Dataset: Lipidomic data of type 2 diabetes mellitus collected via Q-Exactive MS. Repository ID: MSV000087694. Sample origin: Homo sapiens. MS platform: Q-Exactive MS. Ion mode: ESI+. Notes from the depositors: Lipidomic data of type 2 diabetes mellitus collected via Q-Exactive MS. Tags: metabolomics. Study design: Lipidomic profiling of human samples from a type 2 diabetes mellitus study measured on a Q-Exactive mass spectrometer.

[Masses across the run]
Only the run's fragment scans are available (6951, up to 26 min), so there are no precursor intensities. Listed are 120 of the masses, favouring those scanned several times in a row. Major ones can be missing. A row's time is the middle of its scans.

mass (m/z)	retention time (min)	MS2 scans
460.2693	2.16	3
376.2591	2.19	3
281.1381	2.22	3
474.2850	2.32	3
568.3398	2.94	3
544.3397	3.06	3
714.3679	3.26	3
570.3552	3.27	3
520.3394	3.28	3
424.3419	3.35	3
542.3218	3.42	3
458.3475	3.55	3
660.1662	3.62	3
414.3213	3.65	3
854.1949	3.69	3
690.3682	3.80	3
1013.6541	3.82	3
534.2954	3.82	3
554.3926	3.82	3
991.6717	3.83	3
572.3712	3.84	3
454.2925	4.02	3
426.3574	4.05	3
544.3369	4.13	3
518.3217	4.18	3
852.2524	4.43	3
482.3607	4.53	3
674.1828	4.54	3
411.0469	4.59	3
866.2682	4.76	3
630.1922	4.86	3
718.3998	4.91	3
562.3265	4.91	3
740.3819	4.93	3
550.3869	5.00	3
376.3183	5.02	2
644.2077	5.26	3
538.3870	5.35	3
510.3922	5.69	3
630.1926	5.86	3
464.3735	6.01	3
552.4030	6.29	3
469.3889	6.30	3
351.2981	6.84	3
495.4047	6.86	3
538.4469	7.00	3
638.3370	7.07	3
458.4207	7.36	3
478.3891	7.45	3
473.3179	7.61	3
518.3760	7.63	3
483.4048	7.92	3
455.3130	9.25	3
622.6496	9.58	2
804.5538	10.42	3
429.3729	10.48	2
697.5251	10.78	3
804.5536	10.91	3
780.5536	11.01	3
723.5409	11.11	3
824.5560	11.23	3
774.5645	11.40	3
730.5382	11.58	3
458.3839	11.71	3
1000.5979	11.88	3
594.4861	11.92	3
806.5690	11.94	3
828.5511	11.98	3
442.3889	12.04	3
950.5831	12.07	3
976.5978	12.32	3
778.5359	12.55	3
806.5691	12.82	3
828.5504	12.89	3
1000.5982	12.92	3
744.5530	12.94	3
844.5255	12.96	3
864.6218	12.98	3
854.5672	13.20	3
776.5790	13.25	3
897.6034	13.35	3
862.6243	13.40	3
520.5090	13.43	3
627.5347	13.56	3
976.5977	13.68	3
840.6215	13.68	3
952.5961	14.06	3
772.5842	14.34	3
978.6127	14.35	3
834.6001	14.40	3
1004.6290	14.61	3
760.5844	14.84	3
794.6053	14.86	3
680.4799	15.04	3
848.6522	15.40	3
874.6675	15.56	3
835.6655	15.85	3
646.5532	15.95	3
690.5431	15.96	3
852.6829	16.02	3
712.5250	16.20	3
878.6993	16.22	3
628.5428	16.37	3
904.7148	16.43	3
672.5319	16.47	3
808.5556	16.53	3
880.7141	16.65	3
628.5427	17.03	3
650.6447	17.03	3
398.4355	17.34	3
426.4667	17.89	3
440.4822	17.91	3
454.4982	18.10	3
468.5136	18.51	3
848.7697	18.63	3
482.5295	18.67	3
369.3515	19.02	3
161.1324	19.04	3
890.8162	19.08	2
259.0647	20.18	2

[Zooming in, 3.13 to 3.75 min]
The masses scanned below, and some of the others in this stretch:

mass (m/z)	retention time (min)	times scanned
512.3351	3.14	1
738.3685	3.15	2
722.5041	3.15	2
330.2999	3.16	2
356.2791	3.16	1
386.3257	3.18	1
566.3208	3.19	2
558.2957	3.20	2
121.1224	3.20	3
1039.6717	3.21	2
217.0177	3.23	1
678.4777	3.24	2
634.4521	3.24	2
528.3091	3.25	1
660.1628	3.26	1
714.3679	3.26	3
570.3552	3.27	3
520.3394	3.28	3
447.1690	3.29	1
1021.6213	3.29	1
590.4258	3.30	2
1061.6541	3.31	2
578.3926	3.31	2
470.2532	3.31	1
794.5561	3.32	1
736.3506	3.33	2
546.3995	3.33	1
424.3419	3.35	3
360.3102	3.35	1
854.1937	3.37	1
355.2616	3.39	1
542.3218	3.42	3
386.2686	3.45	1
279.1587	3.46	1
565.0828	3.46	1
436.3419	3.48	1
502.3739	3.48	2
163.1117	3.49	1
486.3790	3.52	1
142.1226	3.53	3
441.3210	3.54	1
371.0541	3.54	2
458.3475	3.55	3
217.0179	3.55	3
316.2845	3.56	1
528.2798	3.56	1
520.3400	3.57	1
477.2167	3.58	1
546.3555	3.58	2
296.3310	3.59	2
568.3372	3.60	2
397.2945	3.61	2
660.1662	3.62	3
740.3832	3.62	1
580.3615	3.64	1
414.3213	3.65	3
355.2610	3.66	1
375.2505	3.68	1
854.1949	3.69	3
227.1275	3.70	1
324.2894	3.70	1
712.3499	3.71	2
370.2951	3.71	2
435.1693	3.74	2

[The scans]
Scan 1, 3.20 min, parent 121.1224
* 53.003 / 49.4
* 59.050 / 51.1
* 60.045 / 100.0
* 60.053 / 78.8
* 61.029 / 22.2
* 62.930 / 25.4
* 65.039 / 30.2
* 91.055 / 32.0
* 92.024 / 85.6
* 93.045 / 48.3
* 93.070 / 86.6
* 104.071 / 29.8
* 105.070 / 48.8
No formula scored well. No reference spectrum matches.

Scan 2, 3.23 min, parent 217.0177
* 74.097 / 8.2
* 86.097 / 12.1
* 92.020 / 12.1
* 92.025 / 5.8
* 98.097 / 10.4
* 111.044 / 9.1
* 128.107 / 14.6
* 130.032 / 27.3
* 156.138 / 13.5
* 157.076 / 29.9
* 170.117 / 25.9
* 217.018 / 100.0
Fragments with one fitting formula: 111.044 C6H7O2+, 92.025 C4H2N3+. No formula scored well. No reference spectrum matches.

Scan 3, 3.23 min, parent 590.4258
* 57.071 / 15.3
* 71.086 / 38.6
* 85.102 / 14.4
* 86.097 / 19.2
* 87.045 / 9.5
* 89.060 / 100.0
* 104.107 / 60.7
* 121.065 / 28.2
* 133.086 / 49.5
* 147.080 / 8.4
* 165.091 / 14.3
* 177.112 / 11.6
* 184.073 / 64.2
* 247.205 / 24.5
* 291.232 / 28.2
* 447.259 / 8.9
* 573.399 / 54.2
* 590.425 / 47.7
Fragments with one fitting formula: 147.080 C10H11O+, 133.086 C6H13O3+, 121.065 C8H9O+, 104.107 C5H14NO+, 89.060 C4H9O2+, 87.045 C4H7O2+, 86.097 C5H12N+, 85.102 C6H13+, 71.086 C5H11+. No formula scored well. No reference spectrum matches.

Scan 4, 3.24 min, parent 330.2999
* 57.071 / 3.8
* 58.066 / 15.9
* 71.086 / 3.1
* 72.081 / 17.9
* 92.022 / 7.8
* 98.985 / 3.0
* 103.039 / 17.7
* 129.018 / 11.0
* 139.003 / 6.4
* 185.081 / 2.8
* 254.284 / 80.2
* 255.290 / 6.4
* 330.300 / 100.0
Composition C19H40NO3+; not identified further.

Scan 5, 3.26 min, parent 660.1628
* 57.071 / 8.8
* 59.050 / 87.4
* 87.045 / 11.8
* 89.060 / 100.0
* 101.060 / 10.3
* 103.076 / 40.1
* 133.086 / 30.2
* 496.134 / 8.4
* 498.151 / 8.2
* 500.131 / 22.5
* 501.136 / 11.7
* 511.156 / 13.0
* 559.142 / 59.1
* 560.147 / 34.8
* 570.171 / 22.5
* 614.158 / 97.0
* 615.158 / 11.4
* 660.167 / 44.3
Fragments with one fitting formula: 133.086 C6H13O3+, 103.076 C5H11O2+, 101.060 C5H9O2+, 89.060 C4H9O2+, 87.045 C4H7O2+. No formula scored well. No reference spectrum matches.

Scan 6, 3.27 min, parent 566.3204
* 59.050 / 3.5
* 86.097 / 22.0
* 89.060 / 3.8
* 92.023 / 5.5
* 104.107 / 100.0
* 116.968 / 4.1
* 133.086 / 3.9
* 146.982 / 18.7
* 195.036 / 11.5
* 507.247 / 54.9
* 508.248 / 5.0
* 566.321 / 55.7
Tentatively the lipid LPC 20:4 (C28H50NO7P, [M+Na]+).
Annotated peaks:
566.321 precursor
146.982 C2H5NaO4P+
104.107 C5H14NO+
86.097 C5H12N+

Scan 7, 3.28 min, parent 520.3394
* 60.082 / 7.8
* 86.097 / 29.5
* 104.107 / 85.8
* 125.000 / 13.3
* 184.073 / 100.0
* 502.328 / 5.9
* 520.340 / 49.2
Fragments are those of a lysophosphatidylcholine. Mass fits LPC 18:2, C26H50NO7P, as [M+H]+. The chain is known only by its carbons and double bonds.
Annotated peaks:
520.340 precursor
184.073 C5H15NO4P+
125.000 C2H6O4P+
104.107 C5H14NO+
86.097 C5H12N+
60.082 C3H10N+

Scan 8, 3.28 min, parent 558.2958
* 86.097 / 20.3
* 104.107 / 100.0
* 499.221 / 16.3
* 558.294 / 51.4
Appears at about the same time as scan 7, and together they fit one molecule, C26H50NO7P, as [M+H]+ there and [M+K]+ here. Tentatively the lipid LPC 18:2 (C26H50NO7P, [M+K]+).
Annotated peaks:
558.294 precursor
104.107 C5H14NO+
86.097 C5H12N+

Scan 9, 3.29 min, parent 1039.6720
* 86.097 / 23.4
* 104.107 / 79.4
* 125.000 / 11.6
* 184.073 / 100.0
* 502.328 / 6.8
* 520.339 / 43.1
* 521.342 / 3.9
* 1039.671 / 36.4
Appears at about the same time as scan 7, and together they fit one molecule, C26H50NO7P, as [M+H]+ there and [2M+H]+ here. So this ion is probably C52H101N2O14P2+.
Annotated peaks:
1039.671 precursor
184.073 C5H15NO4P+
125.000 C2H6O4P+
104.107 C5H14NO+
86.097 C5H12N+

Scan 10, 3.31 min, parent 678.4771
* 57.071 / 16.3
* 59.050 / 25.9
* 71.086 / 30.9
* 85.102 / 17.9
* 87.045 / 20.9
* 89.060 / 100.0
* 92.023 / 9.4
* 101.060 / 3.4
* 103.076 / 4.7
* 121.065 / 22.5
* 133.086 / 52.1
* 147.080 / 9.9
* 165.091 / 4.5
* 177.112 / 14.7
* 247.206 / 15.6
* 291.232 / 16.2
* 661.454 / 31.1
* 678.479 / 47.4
Likely formula C35H64O11 ([M+NH4]+, ion C35H68NO11+).
Annotated peaks:
678.479 precursor
661.454 C35H65O11+ loss of NH3
291.232 C19H31O2+
247.206 C17H27O+
177.112 C8H17O4+
165.091 C10H13O2+
147.080 C10H11O+
133.086 C6H13O3+
121.065 C8H9O+
103.076 C5H11O2+
89.060 C4H9O2+
87.045 C4H7O2+
85.102 C6H13+
71.086 C5H11+
59.050 C3H7O+
57.071 C4H9+
Chance of each structure for C35H64O11 [M+NH4]+:
0.29 CCCCCCCCCc1ccc(OCCOCCOCCOCCOCCOCCOCCOCCOCCOCCO)cc1
0.14 CCCCCCC(C)(C)c1ccc(OCCOCCOCCOCCOCCOCCOCCOCCOCCOCCO)cc1
0.06 CC(C)C(C)CC(C)(C)c1ccc(OCCOCCOCCOCCOCCOCCOCCOCCOCCOCCO)cc1
0.03 CC(C)CCCCCCc1ccc(OCCOCCOCCOCCOCCOCCOCCOCCOCCOCCO)cc1
0.48 none of these

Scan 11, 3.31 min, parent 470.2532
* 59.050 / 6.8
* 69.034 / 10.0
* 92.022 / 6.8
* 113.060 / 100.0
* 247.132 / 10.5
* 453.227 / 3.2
Likely formula C27H32O6 ([M+NH4]+, ion C27H36NO6+). Likely class: Benzene and substituted derivatives.
Annotated peaks:
113.060 C6H9O2+
69.034 C4H5O+
59.050 C3H7O+
Chance of each structure for C27H32O6 [M+NH4]+:
0.48 C=C(C)C(=O)OCCOc1ccc(C(C)(C)c2ccc(OCCOC(=O)C(=C)C)cc2)cc1
0.04 C=C(C)C(=O)OCCOc1ccc(C(C)(C)c2ccc(OC(C)OC(=O)C(=C)C)cc2)cc1
0.48 none of these

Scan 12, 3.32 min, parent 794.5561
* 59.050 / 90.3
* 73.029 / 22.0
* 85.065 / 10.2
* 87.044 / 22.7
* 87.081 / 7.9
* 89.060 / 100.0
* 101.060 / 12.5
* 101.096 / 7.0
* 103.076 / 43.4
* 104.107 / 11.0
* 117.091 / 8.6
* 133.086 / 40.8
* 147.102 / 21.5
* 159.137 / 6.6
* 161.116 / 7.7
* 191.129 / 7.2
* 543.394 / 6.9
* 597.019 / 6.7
Fragments with one fitting formula: 147.102 C7H15O3+, 133.086 C6H13O3+, 117.091 C6H13O2+, 104.107 C5H14NO+, 103.076 C5H11O2+, 101.096 C6H13O+, 101.060 C5H9O2+, 89.060 C4H9O2+, 87.081 C5H11O+, 87.044 C4H7O2+, 85.065 C5H9O+, 73.029 C3H5O2+. No formula scored well. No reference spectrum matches.

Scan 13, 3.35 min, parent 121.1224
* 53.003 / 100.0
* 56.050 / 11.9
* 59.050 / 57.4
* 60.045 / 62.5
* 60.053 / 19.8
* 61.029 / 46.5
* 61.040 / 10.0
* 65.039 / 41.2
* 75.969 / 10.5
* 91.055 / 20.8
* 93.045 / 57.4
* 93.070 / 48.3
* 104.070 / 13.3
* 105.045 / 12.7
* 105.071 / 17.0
No formula scored well. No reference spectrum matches.

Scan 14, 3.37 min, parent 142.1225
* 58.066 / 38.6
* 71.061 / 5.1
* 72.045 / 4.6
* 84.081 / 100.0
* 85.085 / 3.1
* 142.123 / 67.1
Likely formula C8H15NO ([M+H]+, ion C8H16NO+).
Annotated peaks:
142.123 precursor
84.081 C5H10N+ loss of C3H6O
72.045 C3H6NO+ loss of C5H10
58.066 C3H8N+ loss of C5H8O

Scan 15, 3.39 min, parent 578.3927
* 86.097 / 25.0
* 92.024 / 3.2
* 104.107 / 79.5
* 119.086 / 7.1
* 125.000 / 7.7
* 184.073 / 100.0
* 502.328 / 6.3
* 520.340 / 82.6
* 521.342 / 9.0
Fragments with one fitting formula: 119.086 C9H11+, 104.107 C5H14NO+, 86.097 C5H12N+. No formula scored well. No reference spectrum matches.

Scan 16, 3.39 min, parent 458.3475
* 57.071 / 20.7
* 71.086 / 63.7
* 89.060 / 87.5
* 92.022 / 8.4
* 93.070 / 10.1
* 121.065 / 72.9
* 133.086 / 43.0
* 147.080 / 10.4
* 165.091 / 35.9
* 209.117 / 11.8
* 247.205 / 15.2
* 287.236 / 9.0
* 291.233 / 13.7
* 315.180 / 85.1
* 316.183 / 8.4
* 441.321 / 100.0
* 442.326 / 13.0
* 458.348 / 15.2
Composition C25H48NO6+; not identified further.
Annotated peaks:
458.348 precursor
315.180 C16H27O6+
209.117 C12H17O3+
165.091 C10H13O2+
147.080 C10H11O+
121.065 C8H9O+
93.070 C7H9+
71.086 C5H11+
57.071 C4H9+

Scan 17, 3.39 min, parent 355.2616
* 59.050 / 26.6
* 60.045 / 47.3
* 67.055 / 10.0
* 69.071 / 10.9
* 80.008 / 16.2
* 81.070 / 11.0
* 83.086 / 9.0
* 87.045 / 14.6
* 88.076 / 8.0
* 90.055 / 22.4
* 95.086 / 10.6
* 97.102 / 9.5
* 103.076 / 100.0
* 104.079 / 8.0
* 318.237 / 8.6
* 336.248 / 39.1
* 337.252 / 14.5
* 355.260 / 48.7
Tentative composition C19H35N2O4+.
Annotated peaks:
355.260 precursor
103.076 C5H11O2+
97.102 C7H13+
95.086 C7H11+
90.055 C3H8NO2+
88.076 C4H10NO+
87.045 C4H7O2+
83.086 C6H11+
81.070 C6H9+
69.071 C5H9+
67.055 C5H7+
60.045 C2H6NO+
59.050 C3H7O+

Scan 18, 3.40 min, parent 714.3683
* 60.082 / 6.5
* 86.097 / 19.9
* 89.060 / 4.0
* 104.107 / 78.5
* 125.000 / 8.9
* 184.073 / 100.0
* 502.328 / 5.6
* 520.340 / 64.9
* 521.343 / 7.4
Fragments with one fitting formula: 104.107 C5H14NO+, 86.097 C5H12N+. No formula scored well. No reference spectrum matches.

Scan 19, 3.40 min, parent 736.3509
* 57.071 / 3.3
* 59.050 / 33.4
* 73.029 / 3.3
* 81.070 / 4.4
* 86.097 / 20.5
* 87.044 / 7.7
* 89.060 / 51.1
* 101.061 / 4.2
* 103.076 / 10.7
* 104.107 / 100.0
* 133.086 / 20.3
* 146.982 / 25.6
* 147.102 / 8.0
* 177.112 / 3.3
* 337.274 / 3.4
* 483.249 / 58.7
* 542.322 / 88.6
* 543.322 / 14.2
Fragments with one fitting formula: 147.102 C7H15O3+, 133.086 C6H13O3+, 104.107 C5H14NO+, 103.076 C5H11O2+, 89.060 C4H9O2+, 87.044 C4H7O2+, 86.097 C5H12N+. No formula scored well. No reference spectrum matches.

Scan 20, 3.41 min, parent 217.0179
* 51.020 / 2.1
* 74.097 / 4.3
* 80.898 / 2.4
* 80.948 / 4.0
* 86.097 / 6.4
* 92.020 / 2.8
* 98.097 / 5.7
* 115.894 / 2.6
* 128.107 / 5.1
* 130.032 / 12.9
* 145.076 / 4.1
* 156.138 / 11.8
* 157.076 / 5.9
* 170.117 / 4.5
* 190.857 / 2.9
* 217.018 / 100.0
No formula scored well. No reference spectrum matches.

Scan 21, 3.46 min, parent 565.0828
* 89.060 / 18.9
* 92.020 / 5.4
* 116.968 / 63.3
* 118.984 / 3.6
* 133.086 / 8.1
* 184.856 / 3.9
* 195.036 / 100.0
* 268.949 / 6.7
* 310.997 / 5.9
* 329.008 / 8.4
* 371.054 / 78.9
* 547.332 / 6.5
Fragments with one fitting formula: 133.086 C6H13O3+, 89.060 C4H9O2+. No formula scored well. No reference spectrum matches.

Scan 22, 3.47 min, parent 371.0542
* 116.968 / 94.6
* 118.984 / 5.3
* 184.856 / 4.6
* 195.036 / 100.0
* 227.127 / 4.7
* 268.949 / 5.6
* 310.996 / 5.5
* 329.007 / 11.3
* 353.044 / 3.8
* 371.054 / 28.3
Likely metal adduct ion.

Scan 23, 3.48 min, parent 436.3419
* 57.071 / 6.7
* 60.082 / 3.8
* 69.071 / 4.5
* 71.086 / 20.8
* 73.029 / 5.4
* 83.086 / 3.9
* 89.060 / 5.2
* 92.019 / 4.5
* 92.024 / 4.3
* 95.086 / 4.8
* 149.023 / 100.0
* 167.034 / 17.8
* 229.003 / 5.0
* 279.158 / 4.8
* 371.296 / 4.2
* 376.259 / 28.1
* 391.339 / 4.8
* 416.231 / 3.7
Tentatively Diisononyl phthalate, CC(C)CCCCCCOC(=O)c1ccccc1C(=O)OCCCCCCC(C)C or a related isomer (C26H42O4, [M+NH4]+).
Annotated peaks:
371.296 C25H39O2+
167.034 C8H7O4+
149.023 C8H5O3+
95.086 C7H11+
73.029 C3H5O2+
71.086 C5H11+
69.071 C5H9+
57.071 C4H9+

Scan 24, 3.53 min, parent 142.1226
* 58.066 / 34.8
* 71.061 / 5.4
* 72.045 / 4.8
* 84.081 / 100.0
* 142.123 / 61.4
Likely formula C8H15NO ([M+H]+, ion C8H16NO+).
Annotated peaks:
142.123 precursor
84.081 C5H10N+ loss of C3H6O
72.045 C3H6NO+ loss of C5H10
58.066 C3H8N+ loss of C5H8O

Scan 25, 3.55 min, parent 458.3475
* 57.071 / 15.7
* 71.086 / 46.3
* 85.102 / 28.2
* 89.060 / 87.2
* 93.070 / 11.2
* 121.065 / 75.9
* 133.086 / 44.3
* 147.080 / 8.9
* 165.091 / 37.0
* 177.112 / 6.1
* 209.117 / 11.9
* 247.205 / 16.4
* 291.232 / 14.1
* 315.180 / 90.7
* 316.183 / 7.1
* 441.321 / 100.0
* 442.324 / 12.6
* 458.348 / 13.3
Composition C25H48NO6+; not identified further.
Annotated peaks:
458.348 precursor
209.117 C12H17O3+
165.091 C10H13O2+
147.080 C10H11O+
121.065 C8H9O+
93.070 C7H9+
85.102 C6H13+
71.086 C5H11+
57.071 C4H9+

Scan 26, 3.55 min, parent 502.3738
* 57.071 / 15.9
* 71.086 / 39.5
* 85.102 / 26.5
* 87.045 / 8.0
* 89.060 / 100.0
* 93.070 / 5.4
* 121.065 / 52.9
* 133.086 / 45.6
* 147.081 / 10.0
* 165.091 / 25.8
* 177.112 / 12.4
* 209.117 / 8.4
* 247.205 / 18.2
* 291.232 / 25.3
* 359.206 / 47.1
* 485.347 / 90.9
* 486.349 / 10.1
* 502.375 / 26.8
Likely formula C27H48O7 ([M+NH4]+, ion C27H52NO7+).
Annotated peaks:
502.375 precursor
485.347 C27H49O7+ loss of NH3
209.117 C12H17O3+
165.091 C10H13O2+
147.081 C10H11O+
121.065 C8H9O+
93.070 C7H9+
87.045 C4H7O2+
85.102 C6H13+
71.086 C5H11+
57.071 C4H9+
Chance of each structure for C27H48O7 [M+NH4]+:
0.21 CCCCCCC(C)(C)c1ccc(OCCOCCOCCOCCOCCOCCO)cc1
0.14 CCCCCCCCCc1ccc(OCCOCCOCCOCCOCCOCCO)cc1
0.65 none of these

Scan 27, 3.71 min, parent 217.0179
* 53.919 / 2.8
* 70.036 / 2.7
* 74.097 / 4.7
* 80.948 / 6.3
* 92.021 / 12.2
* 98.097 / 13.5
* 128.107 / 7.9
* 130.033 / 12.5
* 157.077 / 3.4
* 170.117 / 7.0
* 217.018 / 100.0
No formula scored well. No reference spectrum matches.

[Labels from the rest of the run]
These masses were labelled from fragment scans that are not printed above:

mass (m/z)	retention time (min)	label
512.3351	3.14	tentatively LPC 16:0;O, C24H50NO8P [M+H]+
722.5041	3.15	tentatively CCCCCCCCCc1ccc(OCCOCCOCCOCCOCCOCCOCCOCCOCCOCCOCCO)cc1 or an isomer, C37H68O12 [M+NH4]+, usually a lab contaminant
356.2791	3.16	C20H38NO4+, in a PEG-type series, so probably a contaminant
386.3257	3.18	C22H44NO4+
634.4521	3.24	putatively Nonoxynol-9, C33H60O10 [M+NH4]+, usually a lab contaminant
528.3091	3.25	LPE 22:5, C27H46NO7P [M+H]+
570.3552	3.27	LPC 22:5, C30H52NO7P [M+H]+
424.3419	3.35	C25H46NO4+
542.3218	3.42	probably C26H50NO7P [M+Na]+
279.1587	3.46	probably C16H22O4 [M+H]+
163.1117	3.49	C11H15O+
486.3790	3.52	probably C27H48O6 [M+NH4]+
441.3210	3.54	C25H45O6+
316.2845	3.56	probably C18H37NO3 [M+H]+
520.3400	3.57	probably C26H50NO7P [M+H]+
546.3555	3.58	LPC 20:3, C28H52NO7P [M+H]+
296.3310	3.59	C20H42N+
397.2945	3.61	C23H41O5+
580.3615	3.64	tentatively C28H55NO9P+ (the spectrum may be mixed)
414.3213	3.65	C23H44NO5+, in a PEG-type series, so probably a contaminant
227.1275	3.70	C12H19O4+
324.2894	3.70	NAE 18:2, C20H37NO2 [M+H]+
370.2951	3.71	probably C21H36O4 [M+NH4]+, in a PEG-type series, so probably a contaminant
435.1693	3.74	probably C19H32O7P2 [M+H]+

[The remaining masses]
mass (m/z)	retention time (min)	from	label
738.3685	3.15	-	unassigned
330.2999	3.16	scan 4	probably C19H40NO3+
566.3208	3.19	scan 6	tentatively LPC 20:4, C28H50NO7P [M+Na]+
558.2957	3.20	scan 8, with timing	probably [M+K]+ of the molecule that gives 520.3394 (LPC 18:2)
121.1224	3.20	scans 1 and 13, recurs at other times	unassigned (perhaps background, or a peak's tail)
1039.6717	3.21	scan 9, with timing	probably [2M+H]+ of the molecule that gives 520.3394 (LPC 18:2)
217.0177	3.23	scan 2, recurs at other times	unassigned (perhaps background, or a peak's tail)
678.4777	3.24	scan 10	probably C35H64O11 [M+NH4]+, in a PEG-type series, so probably a contaminant
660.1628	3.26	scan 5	unassigned
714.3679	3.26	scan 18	unassigned
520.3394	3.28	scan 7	LPC 18:2, C26H50NO7P [M+H]+
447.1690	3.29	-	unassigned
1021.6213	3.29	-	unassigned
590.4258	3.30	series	probably a PEG-type polymer or detergent, one of a series with steps of C2H4O
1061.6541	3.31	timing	probably [2M+Na]+ of the molecule that gives 520.3394 (LPC 18:2)
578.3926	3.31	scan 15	unassigned
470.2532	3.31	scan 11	probably C27H32O6 [M+NH4]+
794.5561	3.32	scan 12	unassigned
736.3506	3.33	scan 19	unassigned
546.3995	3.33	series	probably a PEG-type polymer or detergent, one of a series with steps of C2H4O
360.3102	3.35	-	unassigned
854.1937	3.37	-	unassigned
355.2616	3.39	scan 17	tentatively C19H35N2O4+
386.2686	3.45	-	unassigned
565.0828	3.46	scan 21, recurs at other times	unassigned (perhaps background, or a peak's tail)
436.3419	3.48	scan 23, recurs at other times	tentatively Diisononyl phthalate or an isomer, C26H42O4 [M+NH4]+, usually a lab contaminant (perhaps background, or a peak's tail)
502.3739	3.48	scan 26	probably C27H48O7 [M+NH4]+, in a PEG-type series, so probably a contaminant
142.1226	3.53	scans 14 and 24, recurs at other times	probably C8H15NO [M+H]+ (perhaps background, or a peak's tail)
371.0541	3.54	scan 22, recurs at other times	probably a metal adduct ion (perhaps background, or a peak's tail)
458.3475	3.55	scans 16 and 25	C25H48NO6+, in a PEG-type series, so probably a contaminant
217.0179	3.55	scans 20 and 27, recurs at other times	unassigned (perhaps background, or a peak's tail)
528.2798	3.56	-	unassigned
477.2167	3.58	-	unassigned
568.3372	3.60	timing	probably [M+Na]+ of the molecule that gives 546.3555 (LPC 20:3)
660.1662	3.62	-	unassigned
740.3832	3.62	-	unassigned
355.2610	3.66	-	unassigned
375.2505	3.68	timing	probably [M+Na]+ of the molecule that gives 370.2951 (C21H36O4), in a PEG-type series, so probably a contaminant
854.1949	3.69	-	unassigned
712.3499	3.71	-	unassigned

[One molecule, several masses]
- At 3.28 min, 4 masses probably come from one molecule, LPC 18:2 (C26H50NO7P): 520.3394 [M+H]+, 558.2957 [M+K]+, 1039.6717 [2M+H]+ and 1061.6541 [2M+Na]+.
- At 3.58 min, 2 masses probably come from one molecule, LPC 20:3 (C28H52NO7P): 546.3555 [M+H]+ and 568.3372 [M+Na]+.
- At 3.71 min, 2 masses probably come from one molecule, C21H36O4, in a PEG-type series, so probably a contaminant: 370.2951 [M+NH4]+ and 375.2505 [M+Na]+.